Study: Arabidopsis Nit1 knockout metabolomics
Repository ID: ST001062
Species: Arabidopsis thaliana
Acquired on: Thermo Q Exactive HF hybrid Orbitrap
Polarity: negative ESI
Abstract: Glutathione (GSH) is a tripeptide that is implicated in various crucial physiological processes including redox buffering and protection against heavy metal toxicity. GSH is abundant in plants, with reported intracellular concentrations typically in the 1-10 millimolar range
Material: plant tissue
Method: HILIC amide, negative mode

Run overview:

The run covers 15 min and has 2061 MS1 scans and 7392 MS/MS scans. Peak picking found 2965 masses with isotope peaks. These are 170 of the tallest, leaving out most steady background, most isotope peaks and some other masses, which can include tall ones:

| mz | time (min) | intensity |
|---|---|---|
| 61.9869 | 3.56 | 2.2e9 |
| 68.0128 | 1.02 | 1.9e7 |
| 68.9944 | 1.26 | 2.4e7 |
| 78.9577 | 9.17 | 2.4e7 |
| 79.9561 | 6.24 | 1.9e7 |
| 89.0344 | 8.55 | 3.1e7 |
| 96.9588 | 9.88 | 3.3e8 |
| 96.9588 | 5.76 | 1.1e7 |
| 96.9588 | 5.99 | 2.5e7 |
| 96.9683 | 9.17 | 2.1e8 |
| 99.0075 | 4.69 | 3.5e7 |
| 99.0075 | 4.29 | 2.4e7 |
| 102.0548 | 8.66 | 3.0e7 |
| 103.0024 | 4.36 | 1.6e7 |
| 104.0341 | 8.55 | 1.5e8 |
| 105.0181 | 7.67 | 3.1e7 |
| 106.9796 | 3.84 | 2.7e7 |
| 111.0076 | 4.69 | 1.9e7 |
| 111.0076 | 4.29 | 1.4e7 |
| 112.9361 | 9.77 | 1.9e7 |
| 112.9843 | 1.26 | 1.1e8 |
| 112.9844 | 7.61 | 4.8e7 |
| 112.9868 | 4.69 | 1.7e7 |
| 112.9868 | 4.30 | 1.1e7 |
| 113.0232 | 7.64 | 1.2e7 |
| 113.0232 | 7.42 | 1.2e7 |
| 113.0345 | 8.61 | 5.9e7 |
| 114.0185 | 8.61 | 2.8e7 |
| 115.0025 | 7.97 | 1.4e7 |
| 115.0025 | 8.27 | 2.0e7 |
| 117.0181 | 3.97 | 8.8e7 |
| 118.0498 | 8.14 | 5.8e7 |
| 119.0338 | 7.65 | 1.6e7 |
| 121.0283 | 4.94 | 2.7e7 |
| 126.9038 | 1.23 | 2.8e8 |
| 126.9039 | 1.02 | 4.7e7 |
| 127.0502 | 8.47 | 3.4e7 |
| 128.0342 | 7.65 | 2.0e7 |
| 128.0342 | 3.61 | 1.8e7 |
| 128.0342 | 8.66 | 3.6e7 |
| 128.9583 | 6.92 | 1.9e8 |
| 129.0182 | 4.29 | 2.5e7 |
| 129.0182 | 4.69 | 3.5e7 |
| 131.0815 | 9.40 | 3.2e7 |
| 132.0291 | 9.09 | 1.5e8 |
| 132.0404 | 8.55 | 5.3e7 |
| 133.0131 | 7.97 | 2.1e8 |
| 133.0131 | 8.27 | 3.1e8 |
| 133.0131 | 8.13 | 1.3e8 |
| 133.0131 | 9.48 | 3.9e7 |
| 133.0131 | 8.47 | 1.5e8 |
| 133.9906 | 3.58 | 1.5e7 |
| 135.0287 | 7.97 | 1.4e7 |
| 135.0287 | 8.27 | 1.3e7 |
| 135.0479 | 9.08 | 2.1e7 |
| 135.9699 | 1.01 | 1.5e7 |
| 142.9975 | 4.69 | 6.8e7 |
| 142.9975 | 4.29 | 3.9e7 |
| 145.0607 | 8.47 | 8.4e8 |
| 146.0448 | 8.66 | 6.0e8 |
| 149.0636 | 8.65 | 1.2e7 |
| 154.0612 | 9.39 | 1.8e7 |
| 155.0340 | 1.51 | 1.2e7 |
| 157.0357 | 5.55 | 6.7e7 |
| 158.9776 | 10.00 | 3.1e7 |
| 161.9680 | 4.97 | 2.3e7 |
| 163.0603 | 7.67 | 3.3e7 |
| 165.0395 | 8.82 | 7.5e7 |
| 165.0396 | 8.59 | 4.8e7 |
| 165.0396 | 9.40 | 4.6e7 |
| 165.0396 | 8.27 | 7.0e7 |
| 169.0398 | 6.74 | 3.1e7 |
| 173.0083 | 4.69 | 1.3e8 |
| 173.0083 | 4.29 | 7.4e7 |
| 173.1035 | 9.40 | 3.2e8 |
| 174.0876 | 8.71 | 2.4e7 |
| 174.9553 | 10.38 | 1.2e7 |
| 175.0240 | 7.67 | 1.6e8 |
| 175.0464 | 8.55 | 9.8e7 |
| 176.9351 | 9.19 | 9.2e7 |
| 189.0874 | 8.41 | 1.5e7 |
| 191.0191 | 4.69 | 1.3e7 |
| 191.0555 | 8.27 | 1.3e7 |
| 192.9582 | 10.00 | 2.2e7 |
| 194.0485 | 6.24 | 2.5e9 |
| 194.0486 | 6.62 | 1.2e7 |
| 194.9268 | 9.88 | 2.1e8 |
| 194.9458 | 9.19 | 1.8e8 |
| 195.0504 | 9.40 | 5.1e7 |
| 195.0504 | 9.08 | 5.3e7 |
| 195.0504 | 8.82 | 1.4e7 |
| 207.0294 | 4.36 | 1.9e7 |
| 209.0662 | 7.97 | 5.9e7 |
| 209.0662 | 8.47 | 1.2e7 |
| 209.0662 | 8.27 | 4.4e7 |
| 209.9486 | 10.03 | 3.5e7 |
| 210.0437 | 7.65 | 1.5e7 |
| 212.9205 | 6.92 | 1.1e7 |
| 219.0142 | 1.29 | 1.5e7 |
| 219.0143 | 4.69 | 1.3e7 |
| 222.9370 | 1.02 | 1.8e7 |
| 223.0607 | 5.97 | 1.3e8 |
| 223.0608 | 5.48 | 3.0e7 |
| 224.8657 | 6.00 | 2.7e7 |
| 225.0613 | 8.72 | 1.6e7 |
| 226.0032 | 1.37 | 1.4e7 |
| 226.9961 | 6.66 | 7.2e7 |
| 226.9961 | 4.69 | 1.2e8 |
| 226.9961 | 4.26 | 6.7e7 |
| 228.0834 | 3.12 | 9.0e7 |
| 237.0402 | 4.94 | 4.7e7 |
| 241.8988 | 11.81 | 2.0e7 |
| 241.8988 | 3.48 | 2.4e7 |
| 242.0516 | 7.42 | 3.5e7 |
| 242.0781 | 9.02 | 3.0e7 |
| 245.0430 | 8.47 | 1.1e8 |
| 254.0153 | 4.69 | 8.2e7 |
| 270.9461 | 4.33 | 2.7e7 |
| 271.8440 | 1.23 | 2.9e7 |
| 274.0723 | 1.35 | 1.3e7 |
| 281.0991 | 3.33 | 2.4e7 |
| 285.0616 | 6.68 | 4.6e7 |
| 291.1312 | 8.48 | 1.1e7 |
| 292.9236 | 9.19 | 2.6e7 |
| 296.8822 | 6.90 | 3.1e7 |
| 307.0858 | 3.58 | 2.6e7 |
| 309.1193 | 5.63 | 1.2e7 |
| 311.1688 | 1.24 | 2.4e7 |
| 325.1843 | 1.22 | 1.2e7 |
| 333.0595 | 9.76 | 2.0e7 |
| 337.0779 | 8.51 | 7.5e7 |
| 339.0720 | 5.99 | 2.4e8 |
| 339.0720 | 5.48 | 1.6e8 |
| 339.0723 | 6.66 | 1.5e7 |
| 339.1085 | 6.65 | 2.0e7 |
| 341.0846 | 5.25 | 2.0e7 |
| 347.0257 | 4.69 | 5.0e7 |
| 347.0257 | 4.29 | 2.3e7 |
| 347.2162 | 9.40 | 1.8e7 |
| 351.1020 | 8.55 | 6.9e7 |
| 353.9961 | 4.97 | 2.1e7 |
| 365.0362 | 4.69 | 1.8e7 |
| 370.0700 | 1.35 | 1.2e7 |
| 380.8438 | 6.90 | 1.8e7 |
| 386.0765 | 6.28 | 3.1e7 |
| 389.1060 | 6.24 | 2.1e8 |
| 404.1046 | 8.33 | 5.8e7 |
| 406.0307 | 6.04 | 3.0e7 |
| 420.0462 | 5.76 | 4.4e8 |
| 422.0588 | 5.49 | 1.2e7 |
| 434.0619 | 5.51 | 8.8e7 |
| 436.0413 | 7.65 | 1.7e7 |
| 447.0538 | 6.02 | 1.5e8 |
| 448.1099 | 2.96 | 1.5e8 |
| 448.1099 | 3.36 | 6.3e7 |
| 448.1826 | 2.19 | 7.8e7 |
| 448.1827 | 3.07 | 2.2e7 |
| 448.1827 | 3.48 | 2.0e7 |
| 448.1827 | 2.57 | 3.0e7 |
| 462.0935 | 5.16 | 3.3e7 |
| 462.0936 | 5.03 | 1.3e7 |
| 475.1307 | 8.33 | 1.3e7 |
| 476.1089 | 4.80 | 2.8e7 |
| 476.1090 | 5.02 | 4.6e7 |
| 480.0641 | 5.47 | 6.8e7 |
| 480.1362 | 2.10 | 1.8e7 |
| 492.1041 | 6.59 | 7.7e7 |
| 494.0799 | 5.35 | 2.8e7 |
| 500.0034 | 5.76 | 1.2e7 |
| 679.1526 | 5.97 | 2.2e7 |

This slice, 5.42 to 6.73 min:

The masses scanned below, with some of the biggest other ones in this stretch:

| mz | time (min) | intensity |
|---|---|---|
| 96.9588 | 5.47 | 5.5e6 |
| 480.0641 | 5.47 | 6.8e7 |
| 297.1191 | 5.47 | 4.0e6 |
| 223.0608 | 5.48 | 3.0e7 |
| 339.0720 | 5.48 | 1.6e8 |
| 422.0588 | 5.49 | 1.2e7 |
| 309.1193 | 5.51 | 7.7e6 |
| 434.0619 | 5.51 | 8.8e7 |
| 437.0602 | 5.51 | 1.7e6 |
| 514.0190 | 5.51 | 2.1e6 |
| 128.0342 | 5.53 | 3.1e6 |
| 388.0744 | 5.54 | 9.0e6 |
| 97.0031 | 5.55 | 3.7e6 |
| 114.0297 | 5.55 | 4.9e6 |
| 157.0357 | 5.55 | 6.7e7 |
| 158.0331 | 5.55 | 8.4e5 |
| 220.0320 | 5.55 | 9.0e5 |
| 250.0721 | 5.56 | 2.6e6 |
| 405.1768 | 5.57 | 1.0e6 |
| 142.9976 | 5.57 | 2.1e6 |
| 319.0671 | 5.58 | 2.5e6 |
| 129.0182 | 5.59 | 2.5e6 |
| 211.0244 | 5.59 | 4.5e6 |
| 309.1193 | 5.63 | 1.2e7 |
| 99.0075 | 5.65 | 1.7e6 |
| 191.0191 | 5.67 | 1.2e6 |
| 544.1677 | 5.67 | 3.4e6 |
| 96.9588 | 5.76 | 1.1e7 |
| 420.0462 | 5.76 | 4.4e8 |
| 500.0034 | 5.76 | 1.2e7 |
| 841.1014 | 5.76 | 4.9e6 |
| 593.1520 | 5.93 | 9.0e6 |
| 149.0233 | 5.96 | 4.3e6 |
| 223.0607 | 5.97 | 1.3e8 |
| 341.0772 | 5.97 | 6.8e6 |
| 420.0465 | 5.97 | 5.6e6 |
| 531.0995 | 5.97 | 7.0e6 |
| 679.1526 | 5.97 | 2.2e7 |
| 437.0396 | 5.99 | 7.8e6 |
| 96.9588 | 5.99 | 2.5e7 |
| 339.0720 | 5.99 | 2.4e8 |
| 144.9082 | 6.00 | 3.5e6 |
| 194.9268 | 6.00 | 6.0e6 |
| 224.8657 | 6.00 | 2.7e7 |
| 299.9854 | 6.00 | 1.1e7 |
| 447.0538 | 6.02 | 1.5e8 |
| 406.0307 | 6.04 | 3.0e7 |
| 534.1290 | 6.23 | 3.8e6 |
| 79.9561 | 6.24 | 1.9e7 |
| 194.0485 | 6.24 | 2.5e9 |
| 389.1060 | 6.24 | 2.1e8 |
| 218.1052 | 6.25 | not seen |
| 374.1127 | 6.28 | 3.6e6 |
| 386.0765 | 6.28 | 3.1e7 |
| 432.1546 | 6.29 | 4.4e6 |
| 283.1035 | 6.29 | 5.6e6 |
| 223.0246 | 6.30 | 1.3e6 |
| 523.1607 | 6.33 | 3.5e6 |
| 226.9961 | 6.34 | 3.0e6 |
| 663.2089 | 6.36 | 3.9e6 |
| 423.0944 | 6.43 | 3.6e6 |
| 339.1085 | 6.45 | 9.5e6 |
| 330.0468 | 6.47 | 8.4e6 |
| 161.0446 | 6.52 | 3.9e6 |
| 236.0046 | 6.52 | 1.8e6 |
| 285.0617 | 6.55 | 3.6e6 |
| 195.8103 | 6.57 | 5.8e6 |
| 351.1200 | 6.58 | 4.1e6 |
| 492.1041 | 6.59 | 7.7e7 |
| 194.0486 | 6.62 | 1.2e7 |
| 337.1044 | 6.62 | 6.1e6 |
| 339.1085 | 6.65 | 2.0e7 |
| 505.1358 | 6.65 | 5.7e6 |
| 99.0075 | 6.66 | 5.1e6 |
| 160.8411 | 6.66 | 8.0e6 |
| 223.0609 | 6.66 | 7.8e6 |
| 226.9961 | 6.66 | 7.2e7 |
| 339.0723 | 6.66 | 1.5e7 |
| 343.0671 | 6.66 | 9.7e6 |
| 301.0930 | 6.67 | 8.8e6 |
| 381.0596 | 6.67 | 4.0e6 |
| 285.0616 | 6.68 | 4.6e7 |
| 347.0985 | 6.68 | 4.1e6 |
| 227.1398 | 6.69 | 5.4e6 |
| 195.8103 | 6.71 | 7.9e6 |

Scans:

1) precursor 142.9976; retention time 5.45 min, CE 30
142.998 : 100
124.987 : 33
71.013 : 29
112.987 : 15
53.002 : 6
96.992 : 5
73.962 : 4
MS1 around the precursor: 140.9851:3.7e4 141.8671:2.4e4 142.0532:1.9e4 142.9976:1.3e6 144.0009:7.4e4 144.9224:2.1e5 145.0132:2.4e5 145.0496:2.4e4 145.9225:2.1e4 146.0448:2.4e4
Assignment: Ion formula C5H3O5-; adduct and structure open. (p = 0.91).
Peaks: 142.998 precursor | 112.987 C4HO4- (loss of CH2O) | 96.992 C4HO3- (loss of CH2O2) | 71.013 C3H3O2- (loss of C2O3) | 53.002 C3HO- (loss of C2H2O4)

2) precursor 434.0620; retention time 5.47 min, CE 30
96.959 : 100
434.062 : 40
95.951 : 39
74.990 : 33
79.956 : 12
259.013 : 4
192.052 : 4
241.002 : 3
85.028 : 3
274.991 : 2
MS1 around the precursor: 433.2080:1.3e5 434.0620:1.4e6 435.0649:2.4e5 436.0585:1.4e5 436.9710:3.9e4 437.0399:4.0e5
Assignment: Ion formula C13H24NO9S3-; adduct and structure open. (p = 0.99). Likely class: Organooxygen compounds.
Peaks: 434.062 precursor | 259.013 C7H15O4S3- | 96.959 HO4S- | 74.990 C2H3OS-

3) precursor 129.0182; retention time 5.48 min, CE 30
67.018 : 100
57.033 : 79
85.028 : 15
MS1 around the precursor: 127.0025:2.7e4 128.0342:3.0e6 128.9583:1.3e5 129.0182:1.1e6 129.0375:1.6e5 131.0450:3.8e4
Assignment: Ion formula C5H5O4-; adduct and structure open. (p = 1.00).
Peaks: 85.028 C4H5O2- (loss of CO2) | 67.018 C4H3O- (loss of CH2O3) | 57.033 C3H5O- (loss of C2O3)

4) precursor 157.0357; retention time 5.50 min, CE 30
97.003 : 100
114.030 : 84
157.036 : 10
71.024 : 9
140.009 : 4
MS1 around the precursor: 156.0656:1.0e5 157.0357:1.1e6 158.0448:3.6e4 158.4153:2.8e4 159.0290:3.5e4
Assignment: Allantoin, NC(=O)NC1N=C(O)N=C1O; C4H6N4O3, [M-H]-. No standard was run. (p = 0.96). Likely class: Azoles.
Peaks: 157.036 precursor | 114.030 C3H4N3O2- (loss of HNCO) | 97.003 C3HN2O2- (loss of CH4N2O) | 71.024 C2H3N2O- (loss of C2H2N2O2)
Structure candidates for C4H6N4O3 [M-H]-, most likely first: Allantoin, NC(=O)NC1N=C(O)N=C1O (0.96) | something else (0.04)

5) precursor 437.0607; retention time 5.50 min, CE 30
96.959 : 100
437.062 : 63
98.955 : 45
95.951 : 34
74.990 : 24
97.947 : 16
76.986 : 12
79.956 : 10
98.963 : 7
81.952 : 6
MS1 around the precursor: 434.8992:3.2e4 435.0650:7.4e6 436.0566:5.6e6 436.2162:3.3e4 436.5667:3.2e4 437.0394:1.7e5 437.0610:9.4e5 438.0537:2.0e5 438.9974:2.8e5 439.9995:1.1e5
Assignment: Reads as inorganic or metal-containing ion. (p = 0.80)

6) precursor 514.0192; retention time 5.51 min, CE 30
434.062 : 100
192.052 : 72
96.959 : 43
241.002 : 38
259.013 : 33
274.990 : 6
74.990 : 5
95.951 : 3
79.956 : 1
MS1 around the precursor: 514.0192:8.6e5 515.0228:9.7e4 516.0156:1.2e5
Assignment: Ion formula probably C16H20NO12S3-. This ion alone may not settle the call. (p = 0.68).
Peaks: 192.052 C7H14NOS2- | 96.959 HO4S- | 74.990 C2H3OS-

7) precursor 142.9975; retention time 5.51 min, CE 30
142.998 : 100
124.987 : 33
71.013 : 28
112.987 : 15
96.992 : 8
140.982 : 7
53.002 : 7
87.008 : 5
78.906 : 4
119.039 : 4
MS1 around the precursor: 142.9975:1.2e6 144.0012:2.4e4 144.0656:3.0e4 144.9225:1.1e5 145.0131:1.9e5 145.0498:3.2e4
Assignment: Ion formula C5H3O5-; adduct and structure open. (p = 1.00).
Peaks: 142.998 precursor | 112.987 C4HO4- (loss of CH2O) | 96.992 C4HO3- (loss of CH2O2) | 87.008 C3H3O3- (loss of C2O2) | 71.013 C3H3O2- (loss of C2O3) | 53.002 C3HO- (loss of C2H2O4)

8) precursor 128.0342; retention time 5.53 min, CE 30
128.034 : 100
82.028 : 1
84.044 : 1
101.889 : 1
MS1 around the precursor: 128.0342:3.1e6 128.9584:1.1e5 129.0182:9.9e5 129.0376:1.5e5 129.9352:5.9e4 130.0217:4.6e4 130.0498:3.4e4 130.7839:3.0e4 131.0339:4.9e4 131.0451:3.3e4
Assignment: Ion formula C5H6NO3-; adduct and structure open. (p = 0.92).
Peaks: 128.034 precursor | 84.044 C4H6NO- (loss of CO2) | 82.028 C4H4NO- (loss of CH2O2)

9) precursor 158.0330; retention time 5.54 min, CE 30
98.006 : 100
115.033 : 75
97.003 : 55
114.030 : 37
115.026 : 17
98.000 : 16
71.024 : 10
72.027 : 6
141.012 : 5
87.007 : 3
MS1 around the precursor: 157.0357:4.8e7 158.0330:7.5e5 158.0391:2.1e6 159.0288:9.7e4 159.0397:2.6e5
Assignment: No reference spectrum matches. No confident formula. The spectrum may be mixed.

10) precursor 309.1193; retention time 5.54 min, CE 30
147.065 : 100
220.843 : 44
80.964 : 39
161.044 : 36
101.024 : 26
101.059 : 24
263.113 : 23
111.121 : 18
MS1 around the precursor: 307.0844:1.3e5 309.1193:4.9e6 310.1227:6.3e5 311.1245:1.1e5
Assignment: Ion formula probably C12H21O9-. (p = 0.85).
Peaks: 161.044 C6H9O5- | 147.065 C6H11O4- | 101.059 C5H9O2- | 101.024 C4H5O3-

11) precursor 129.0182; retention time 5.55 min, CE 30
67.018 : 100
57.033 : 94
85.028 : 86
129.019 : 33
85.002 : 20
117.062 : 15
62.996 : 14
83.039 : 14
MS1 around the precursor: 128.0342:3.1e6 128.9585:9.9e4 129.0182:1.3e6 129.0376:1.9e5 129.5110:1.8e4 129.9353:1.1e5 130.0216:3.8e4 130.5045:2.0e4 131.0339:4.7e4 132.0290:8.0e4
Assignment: Ion formula C5H5O4-; adduct and structure open. (p = 1.00).
Peaks: 129.019 precursor | 85.028 C4H5O2- (loss of CO2) | 67.018 C4H3O- (loss of CH2O3) | 57.033 C3H5O- (loss of C2O3)

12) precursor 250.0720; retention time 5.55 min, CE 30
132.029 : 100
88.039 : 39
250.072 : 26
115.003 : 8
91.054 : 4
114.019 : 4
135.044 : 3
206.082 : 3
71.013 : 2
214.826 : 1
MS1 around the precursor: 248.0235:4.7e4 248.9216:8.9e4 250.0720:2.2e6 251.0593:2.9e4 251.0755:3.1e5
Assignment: [M-H]- of C12H13NO5, probably Phenylacetylaspartic acid, O=C(O)CC(NC(=O)Cc1ccccc1)C(=O)O. (p = 0.85). Likely class: Carboxylic acids and derivatives.
Peaks: 250.072 precursor | 132.029 C4H6NO4- (piece *NC(CC(=O)O)C(=O)O) | 115.003 C4H3O4- (piece *C(CC(=O)O)C(=O)O) | 91.054 C7H7- (piece *Cc1ccccc1) | 88.039 C3H6NO2-
Structure candidates for C12H13NO5 [M-H]-, most likely first: Phenylacetylaspartic acid, O=C(O)CC(NC(=O)Cc1ccccc1)C(=O)O (0.85) | something else (0.15)

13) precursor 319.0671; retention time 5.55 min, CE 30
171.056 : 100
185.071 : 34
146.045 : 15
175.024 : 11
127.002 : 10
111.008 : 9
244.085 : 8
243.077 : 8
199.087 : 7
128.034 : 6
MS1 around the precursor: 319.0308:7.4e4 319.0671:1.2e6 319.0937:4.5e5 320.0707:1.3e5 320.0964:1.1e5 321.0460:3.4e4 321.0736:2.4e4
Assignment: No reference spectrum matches. Formula candidates: C13H11N4O6- 0.17. Fragments with one fitting formula: 128.034 C5H6NO3-, 127.002 C5H3O4-, 111.008 C5H3O3-.

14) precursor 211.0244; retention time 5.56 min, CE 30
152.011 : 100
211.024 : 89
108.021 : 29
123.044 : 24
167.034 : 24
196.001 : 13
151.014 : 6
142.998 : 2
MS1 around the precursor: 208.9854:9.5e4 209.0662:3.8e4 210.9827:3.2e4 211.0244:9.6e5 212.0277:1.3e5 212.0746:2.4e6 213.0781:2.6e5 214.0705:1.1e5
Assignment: Ion C9H7O6-, likely [M-H]- of C9H8O6; structure open. (p = 1.00). Likely class: Benzene and substituted derivatives.
Peaks: 211.024 precursor | 167.034 C8H7O4- (loss of CO2) | 123.044 C7H7O2- (loss of C2O4)
Structure candidates for C9H8O6 [M-H]-, most likely first: 5-Carboxyvanillic acid, COc1cc(C(=O)O)cc(C(=O)O)c1O (0.25) | something else (0.75)

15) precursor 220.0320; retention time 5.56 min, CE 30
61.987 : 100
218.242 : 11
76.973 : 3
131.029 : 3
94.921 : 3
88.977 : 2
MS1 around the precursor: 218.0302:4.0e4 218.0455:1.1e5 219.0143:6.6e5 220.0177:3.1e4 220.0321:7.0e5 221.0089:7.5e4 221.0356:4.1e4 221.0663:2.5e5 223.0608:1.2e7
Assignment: Comes out with scan 4, and the two masses fit one molecule, C4H6N4O3, as [M-H]- there and [M+NO3]- here. Going by this scan only: Reads as inorganic or metal-containing ion. (p = 0.65)

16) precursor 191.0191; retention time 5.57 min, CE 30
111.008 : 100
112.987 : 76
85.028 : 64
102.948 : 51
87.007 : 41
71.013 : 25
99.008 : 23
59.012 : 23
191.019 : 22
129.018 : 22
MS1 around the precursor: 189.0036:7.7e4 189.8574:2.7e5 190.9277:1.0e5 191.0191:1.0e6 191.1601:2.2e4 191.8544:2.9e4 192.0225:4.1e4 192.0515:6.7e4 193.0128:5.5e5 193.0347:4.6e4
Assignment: Ion formula C6H7O7-; adduct and structure open. (p = 0.96).
Peaks: 191.019 precursor | 129.018 C5H5O4- (loss of CH2O3) | 112.987 C4HO4- (loss of C2H6O3) | 111.008 C5H3O3- (loss of CH4O4) | 99.008 C4H3O3- (loss of C2H4O4) | 87.007 C3H3O3- | 85.028 C4H5O2- | 71.013 C3H3O2- | 59.012 C2H3O2-

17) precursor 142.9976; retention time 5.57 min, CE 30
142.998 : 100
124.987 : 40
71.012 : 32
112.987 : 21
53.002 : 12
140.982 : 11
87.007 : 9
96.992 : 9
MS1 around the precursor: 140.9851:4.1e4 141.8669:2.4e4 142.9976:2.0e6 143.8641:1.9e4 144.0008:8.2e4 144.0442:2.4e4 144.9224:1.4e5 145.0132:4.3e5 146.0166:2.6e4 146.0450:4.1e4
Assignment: Ion formula C5H3O5-; adduct and structure open. (p = 0.91).
Peaks: 142.998 precursor | 112.987 C4HO4- (loss of CH2O) | 96.992 C4HO3- (loss of CH2O2) | 87.007 C3H3O3- (loss of C2O2) | 71.012 C3H3O2- (loss of C2O3) | 53.002 C3HO- (loss of C2H2O4)

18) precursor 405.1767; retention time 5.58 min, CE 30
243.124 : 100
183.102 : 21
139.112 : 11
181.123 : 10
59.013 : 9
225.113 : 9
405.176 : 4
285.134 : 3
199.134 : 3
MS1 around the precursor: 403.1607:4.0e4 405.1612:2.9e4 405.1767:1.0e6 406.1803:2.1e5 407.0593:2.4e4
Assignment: Ion C18H29O10-, likely [M-H]- of C18H30O10; structure open.

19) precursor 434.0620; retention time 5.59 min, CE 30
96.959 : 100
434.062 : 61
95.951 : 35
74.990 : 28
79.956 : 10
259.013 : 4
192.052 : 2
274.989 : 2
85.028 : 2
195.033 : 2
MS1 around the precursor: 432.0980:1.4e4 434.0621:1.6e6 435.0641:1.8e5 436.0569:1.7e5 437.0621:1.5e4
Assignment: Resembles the [M-H]- spectrum of 3-Methylthio-n-propyl glucosinolate (CSCCCC(=NOS(=O)(=O)O)SC1OC(CO)C(O)C(O)C1O, m/z 406.0306); the precursor differs by +C2H4. Likely C13H25NO9S3, observed as [M-H]-.
Peaks: 434.062 precursor | 274.989 C6H11O8S2- | 259.013 C7H15O4S3- | 195.033 C6H11O5S- | 192.052 C7H14NOS2- | 96.959 HO4S- | 85.028 C4H5O2- | 74.990 C2H3OS-

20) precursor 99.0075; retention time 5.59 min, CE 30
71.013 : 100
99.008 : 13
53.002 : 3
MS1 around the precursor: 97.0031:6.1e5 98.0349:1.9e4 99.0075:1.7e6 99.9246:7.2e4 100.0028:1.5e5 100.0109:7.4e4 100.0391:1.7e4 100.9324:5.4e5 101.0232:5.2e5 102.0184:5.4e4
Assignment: Ion formula C4H3O3-; adduct and structure open. (p = 1.00).
Peaks: 99.008 precursor | 71.013 C3H3O2- (loss of CO)

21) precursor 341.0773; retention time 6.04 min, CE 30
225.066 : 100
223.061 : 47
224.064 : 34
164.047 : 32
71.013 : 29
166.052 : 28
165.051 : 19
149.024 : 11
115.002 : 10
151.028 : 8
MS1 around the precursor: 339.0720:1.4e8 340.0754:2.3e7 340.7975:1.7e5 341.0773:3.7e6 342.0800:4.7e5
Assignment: Ion formula C15H15O9-; adduct and structure open. The selected precursor is its M+2 isotope peak.

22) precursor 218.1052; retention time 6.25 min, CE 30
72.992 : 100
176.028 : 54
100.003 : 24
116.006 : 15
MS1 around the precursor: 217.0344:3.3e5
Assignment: Ion formula probably C9H16NO5-. A better scan would help confirm this. (p = 0.82).
Peaks: 100.003 C3H2NO3- | 72.992 C2HO3-

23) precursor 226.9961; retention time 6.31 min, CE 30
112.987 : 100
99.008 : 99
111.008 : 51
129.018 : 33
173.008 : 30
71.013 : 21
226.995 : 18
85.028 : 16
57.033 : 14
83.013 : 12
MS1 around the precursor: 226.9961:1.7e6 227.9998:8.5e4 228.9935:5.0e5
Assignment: Ion C6H8ClO7-, likely [M-H]- of C6H9ClO7; structure open. (p = 0.81).
Peaks: 226.995 precursor | 173.008 C6H5O6- | 129.018 C5H5O4- (loss of CH3ClO3) | 112.987 C4HO4- | 111.008 C5H3O3- | 99.008 C4H3O3- | 85.028 C4H5O2- | 83.013 C4H3O2- | 71.013 C3H3O2- | 57.033 C3H5O-
Structure candidates, most likely first: O=C1OC(C(O)CO)C2(O)OC12O as [M+Cl]- (0.08) | 5-[(1S)-1,2-dihydroxyethyl]-4-hydroperoxyoxolane-2,3-dione, O=C1OC(C(O)CO)C(OO)C1=O as [M+Cl]- (0.07) | 5-[(1S)-1,2-dihydroxyethyl]-3,3-dihydroxyoxolane-2,4-dione, O=C1OC(C(O)CO)C(=O)C1(O)O as [M+Cl]- (0.06) | O=C(O)C(O)C(O)C(Cl)C(O)C(=O)O as [M-H]- (in silico) (0.04) | something else (0.75)

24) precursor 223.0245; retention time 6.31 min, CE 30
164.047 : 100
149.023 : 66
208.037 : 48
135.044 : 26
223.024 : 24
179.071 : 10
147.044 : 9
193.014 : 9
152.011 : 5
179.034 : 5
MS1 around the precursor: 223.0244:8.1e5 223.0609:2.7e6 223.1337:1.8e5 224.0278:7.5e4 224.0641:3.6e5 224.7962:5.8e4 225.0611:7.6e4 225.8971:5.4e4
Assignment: Ion C10H7O6-, likely [M-H]- of C10H8O6; structure open. The spectrum may be mixed.

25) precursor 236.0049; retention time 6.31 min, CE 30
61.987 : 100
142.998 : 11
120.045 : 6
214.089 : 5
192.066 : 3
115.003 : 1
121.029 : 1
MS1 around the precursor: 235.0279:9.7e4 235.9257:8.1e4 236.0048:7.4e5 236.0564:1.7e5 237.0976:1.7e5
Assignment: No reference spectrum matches. Formula candidates: C7H10NO4S2- 0.61; C6H6NO9- 0.39. Assuming C7H10NO4S2-: peaks explained: 142.998 C6H7S2-, 120.045 C7H6NO-.

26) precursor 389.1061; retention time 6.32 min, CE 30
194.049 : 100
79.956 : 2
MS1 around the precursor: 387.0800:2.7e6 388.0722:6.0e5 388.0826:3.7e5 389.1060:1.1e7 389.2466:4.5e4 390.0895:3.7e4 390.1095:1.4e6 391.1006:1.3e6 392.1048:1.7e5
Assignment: Ion formula probably C12H25N2O8S2-. (p = 0.82).
Peaks: 194.049 C6H12NO4S-

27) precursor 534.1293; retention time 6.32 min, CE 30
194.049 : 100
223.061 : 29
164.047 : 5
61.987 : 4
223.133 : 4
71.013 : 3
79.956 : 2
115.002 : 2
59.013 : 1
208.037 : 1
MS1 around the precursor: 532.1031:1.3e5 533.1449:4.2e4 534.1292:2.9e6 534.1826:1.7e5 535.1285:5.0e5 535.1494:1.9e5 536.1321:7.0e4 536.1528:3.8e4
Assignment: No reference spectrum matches. Formula candidates: C21H28NO13S- 0.61. The first would be C21H29NO13S as [M-H]-.

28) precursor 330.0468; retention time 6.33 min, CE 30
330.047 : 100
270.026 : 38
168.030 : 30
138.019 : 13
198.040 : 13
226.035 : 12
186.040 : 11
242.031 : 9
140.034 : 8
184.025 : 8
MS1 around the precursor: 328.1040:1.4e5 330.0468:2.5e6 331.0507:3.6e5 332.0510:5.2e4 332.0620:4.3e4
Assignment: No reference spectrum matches. No confident formula. Fragments with one fitting formula: 140.034 C6H6NO3-.

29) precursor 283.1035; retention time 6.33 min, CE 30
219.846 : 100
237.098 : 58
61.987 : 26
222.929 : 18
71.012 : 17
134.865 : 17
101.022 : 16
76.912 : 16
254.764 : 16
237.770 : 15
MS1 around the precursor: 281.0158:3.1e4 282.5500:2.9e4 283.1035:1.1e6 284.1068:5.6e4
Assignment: Ion formula C10H19O9-; adduct and structure open. A better scan would help confirm this. Much of the strong signal is not assigned to this ion.

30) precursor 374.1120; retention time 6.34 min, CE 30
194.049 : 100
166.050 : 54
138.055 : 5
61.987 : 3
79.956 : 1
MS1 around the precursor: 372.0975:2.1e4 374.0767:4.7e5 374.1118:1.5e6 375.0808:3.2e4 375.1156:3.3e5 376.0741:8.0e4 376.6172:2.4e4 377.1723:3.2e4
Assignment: Probably not a sample metabolite as such: magnesium adduct ion, MgC12H22N4O6S-. (p = 0.54)

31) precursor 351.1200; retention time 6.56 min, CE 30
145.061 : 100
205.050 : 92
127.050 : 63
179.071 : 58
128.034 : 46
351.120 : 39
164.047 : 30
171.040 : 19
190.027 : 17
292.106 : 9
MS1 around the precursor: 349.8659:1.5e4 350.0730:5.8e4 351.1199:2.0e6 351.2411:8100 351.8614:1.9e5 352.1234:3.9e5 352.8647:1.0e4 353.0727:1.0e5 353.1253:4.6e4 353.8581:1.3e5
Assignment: Ion formula C16H19N2O7-; adduct and structure open. (p = 1.00). Likely class: Carboxylic acids and derivatives.
Peaks: 351.120 precursor | 205.050 C11H9O4- | 179.071 C10H11O3- | 171.040 C6H7N2O4- | 145.061 C5H9N2O3- | 128.034 C5H6NO3- | 127.050 C5H7N2O2-

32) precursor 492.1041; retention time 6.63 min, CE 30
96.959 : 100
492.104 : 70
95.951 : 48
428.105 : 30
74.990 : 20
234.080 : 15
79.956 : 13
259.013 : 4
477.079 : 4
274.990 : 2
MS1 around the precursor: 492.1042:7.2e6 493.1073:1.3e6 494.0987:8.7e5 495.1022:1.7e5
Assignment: C16H31NO10S3, seen as [M-H]-. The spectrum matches (Methylsulfinyl)octyl glucosinolate, CS(=O)CCCCCCCCC(=NOS(=O)(=O)O)SC1OC(CO)C(O)C(O)C1O (MSI level 2). Regioisomers cannot be ruled out by MS2. Belongs to Organic oxygen compounds > Organooxygen compounds.
Peaks: 492.104 precursor | 274.990 C6H11O8S2- | 234.080 C9H16NO4S- | 96.959 HO4S- hydrogen sulfate | 74.990 C2H3OS-

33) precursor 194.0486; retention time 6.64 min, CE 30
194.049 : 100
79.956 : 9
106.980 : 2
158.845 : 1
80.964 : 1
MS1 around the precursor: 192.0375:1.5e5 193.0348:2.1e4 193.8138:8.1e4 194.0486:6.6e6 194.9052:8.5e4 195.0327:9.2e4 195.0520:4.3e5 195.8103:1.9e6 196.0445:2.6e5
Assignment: MES, O=S(=O)(O)CCN1CCOCC1; C6H13NO4S, [M-H]-. No standard was run. (p = 0.91).
Peaks: 194.049 precursor | 106.980 C2H3O3S- (loss of C4H9NO) | 80.964 HO3S-
Structure candidates for C6H13NO4S [M-H]-, most likely first: MES, O=S(=O)(O)CCN1CCOCC1 (0.91) | something else (0.09)

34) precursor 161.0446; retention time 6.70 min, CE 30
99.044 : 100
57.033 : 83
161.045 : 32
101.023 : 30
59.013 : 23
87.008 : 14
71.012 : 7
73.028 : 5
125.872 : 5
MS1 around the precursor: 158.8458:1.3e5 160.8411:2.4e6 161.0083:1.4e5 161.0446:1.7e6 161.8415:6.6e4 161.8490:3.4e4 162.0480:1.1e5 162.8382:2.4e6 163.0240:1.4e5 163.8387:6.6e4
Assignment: [M-H]- of Meglutol (C6H10O5); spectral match. C(=O)(O)CC(C)(O)CC(=O)O. Belongs to Lipids and lipid-like molecules / Fatty Acyls.
Peaks: 161.045 precursor | 101.023 C4H5O3- (piece *C(C)(O)CC(=O)O) | 99.044 C5H7O2- (loss of CH2O3) | 73.028 C3H5O2- (loss of C3H4O3) | 59.013 C2H3O2- acetate or sugar cross-ring ion | 57.033 C3H5O-

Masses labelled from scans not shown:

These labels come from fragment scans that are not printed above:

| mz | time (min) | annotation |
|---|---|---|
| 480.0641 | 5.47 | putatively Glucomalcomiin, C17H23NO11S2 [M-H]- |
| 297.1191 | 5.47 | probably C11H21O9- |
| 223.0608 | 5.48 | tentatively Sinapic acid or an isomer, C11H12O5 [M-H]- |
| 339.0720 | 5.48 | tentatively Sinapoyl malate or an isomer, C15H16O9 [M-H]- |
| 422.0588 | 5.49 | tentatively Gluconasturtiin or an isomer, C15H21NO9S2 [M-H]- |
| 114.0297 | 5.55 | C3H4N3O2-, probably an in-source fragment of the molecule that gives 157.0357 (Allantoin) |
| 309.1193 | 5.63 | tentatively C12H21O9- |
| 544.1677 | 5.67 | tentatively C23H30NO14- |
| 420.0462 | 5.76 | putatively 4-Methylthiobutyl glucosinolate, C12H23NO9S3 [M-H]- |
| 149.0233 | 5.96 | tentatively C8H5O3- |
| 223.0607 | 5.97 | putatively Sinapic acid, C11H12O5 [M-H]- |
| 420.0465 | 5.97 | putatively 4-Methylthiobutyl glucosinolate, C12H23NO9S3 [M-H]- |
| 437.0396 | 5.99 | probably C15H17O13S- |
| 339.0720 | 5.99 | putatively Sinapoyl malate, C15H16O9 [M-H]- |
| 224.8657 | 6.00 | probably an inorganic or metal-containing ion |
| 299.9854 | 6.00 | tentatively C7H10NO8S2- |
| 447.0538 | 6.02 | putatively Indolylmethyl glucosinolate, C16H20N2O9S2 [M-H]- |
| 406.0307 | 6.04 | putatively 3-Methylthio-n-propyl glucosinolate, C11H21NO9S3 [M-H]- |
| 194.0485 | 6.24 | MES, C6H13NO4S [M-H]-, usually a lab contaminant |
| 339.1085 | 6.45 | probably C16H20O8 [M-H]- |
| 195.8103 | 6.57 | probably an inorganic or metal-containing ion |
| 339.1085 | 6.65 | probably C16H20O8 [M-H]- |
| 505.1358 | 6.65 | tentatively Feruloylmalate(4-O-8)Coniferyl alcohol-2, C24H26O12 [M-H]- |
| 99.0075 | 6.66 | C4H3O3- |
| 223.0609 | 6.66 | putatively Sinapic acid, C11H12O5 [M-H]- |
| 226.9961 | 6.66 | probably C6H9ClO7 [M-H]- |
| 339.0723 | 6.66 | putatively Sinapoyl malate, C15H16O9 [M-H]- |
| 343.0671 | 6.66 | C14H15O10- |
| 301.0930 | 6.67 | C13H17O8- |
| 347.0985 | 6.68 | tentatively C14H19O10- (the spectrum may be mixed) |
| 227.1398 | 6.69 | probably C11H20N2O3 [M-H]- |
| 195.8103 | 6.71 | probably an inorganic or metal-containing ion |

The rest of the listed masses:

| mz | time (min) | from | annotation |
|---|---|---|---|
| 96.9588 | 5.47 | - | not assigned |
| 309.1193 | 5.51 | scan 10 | tentatively C12H21O9- |
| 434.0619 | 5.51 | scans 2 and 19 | probably C13H25NO9S3 [M-H]- |
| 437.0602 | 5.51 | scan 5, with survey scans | probably an isotope peak of 434.0619 |
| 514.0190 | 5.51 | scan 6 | tentatively C16H20NO12S3- |
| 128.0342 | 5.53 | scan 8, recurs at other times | C5H6NO3- (perhaps background, or a peak's tail) |
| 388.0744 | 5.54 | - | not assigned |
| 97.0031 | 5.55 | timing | probably an in-source fragment of the molecule that gives 157.0357 (Allantoin) |
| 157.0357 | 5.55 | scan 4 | Allantoin, C4H6N4O3 [M-H]- |
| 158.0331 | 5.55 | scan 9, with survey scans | probably an isotope peak of 157.0357 |
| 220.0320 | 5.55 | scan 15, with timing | probably [M+NO3]- of the molecule that gives 157.0357 (Allantoin) |
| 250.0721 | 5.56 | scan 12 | likely Phenylacetylaspartic acid, C12H13NO5 [M-H]- |
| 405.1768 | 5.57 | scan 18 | probably C18H30O10 [M-H]- |
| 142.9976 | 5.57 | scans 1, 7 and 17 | C5H3O5- |
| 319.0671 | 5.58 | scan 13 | not assigned |
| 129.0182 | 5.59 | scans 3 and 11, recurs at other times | C5H5O4- (perhaps background, or a peak's tail) |
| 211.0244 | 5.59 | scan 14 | probably C9H8O6 [M-H]- |
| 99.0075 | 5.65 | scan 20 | C4H3O3- |
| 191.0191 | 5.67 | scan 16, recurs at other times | C6H7O7- (perhaps background, or a peak's tail) |
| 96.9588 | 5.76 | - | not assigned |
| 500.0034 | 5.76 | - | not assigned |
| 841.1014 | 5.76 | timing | probably [2M-H]- of the molecule that gives 420.0462 (putatively 4-Methylthiobutyl glucosinolate) |
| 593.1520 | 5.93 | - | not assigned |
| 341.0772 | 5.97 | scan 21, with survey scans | probably an isotope peak of 339.0720 |
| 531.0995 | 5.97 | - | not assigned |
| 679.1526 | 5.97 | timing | probably [2M-H]- of the molecule that gives 339.0720 (putatively Sinapoyl malate) |
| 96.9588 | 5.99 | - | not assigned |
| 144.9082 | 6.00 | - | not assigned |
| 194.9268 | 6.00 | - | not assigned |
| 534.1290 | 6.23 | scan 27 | not assigned |
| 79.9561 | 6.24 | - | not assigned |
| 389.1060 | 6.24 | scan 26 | tentatively C12H25N2O8S2- |
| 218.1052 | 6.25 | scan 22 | tentatively C9H16NO5- (not in the survey scan, so doubtful) |
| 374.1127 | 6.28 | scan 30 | probably a magnesium adduct ion |
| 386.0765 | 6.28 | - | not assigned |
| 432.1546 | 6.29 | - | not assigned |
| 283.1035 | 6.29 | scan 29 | probably C10H19O9- (the spectrum may be mixed) |
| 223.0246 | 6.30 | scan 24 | probably C10H8O6 [M-H]- (the spectrum may be mixed) |
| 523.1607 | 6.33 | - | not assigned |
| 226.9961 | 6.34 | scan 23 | probably C6H9ClO7 [M-H]- |
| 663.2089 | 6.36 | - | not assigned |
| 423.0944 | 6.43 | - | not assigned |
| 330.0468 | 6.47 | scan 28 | not assigned |
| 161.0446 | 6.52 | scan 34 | putatively Meglutol, C6H10O5 [M-H]- |
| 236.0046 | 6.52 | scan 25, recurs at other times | not assigned (perhaps background, or a peak's tail) |
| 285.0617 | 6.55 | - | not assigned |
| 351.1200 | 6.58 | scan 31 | C16H19N2O7- |
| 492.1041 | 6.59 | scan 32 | putatively (Methylsulfinyl)octyl glucosinolate, C16H31NO10S3 [M-H]- |
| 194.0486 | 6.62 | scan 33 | MES, C6H13NO4S [M-H]-, usually a lab contaminant |
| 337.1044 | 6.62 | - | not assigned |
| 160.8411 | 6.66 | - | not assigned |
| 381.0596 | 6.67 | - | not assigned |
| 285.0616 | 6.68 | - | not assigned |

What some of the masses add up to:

- At 5.55 min, 4 masses probably come from one molecule, Allantoin (C4H6N4O3): 157.0357 [M-H]-, 220.0320 [M+NO3]-, 97.0031 fragment and 114.0297 fragment.
- At 5.76 min, 2 masses probably come from one molecule, putatively 4-Methylthiobutyl glucosinolate (C12H23NO9S3): 420.0462 [M-H]- and 841.1014 [2M-H]-.
- At 5.99 min, 2 masses probably come from one molecule, putatively Sinapoyl malate (C15H16O9): 339.0720 [M-H]- and 679.1526 [2M-H]-.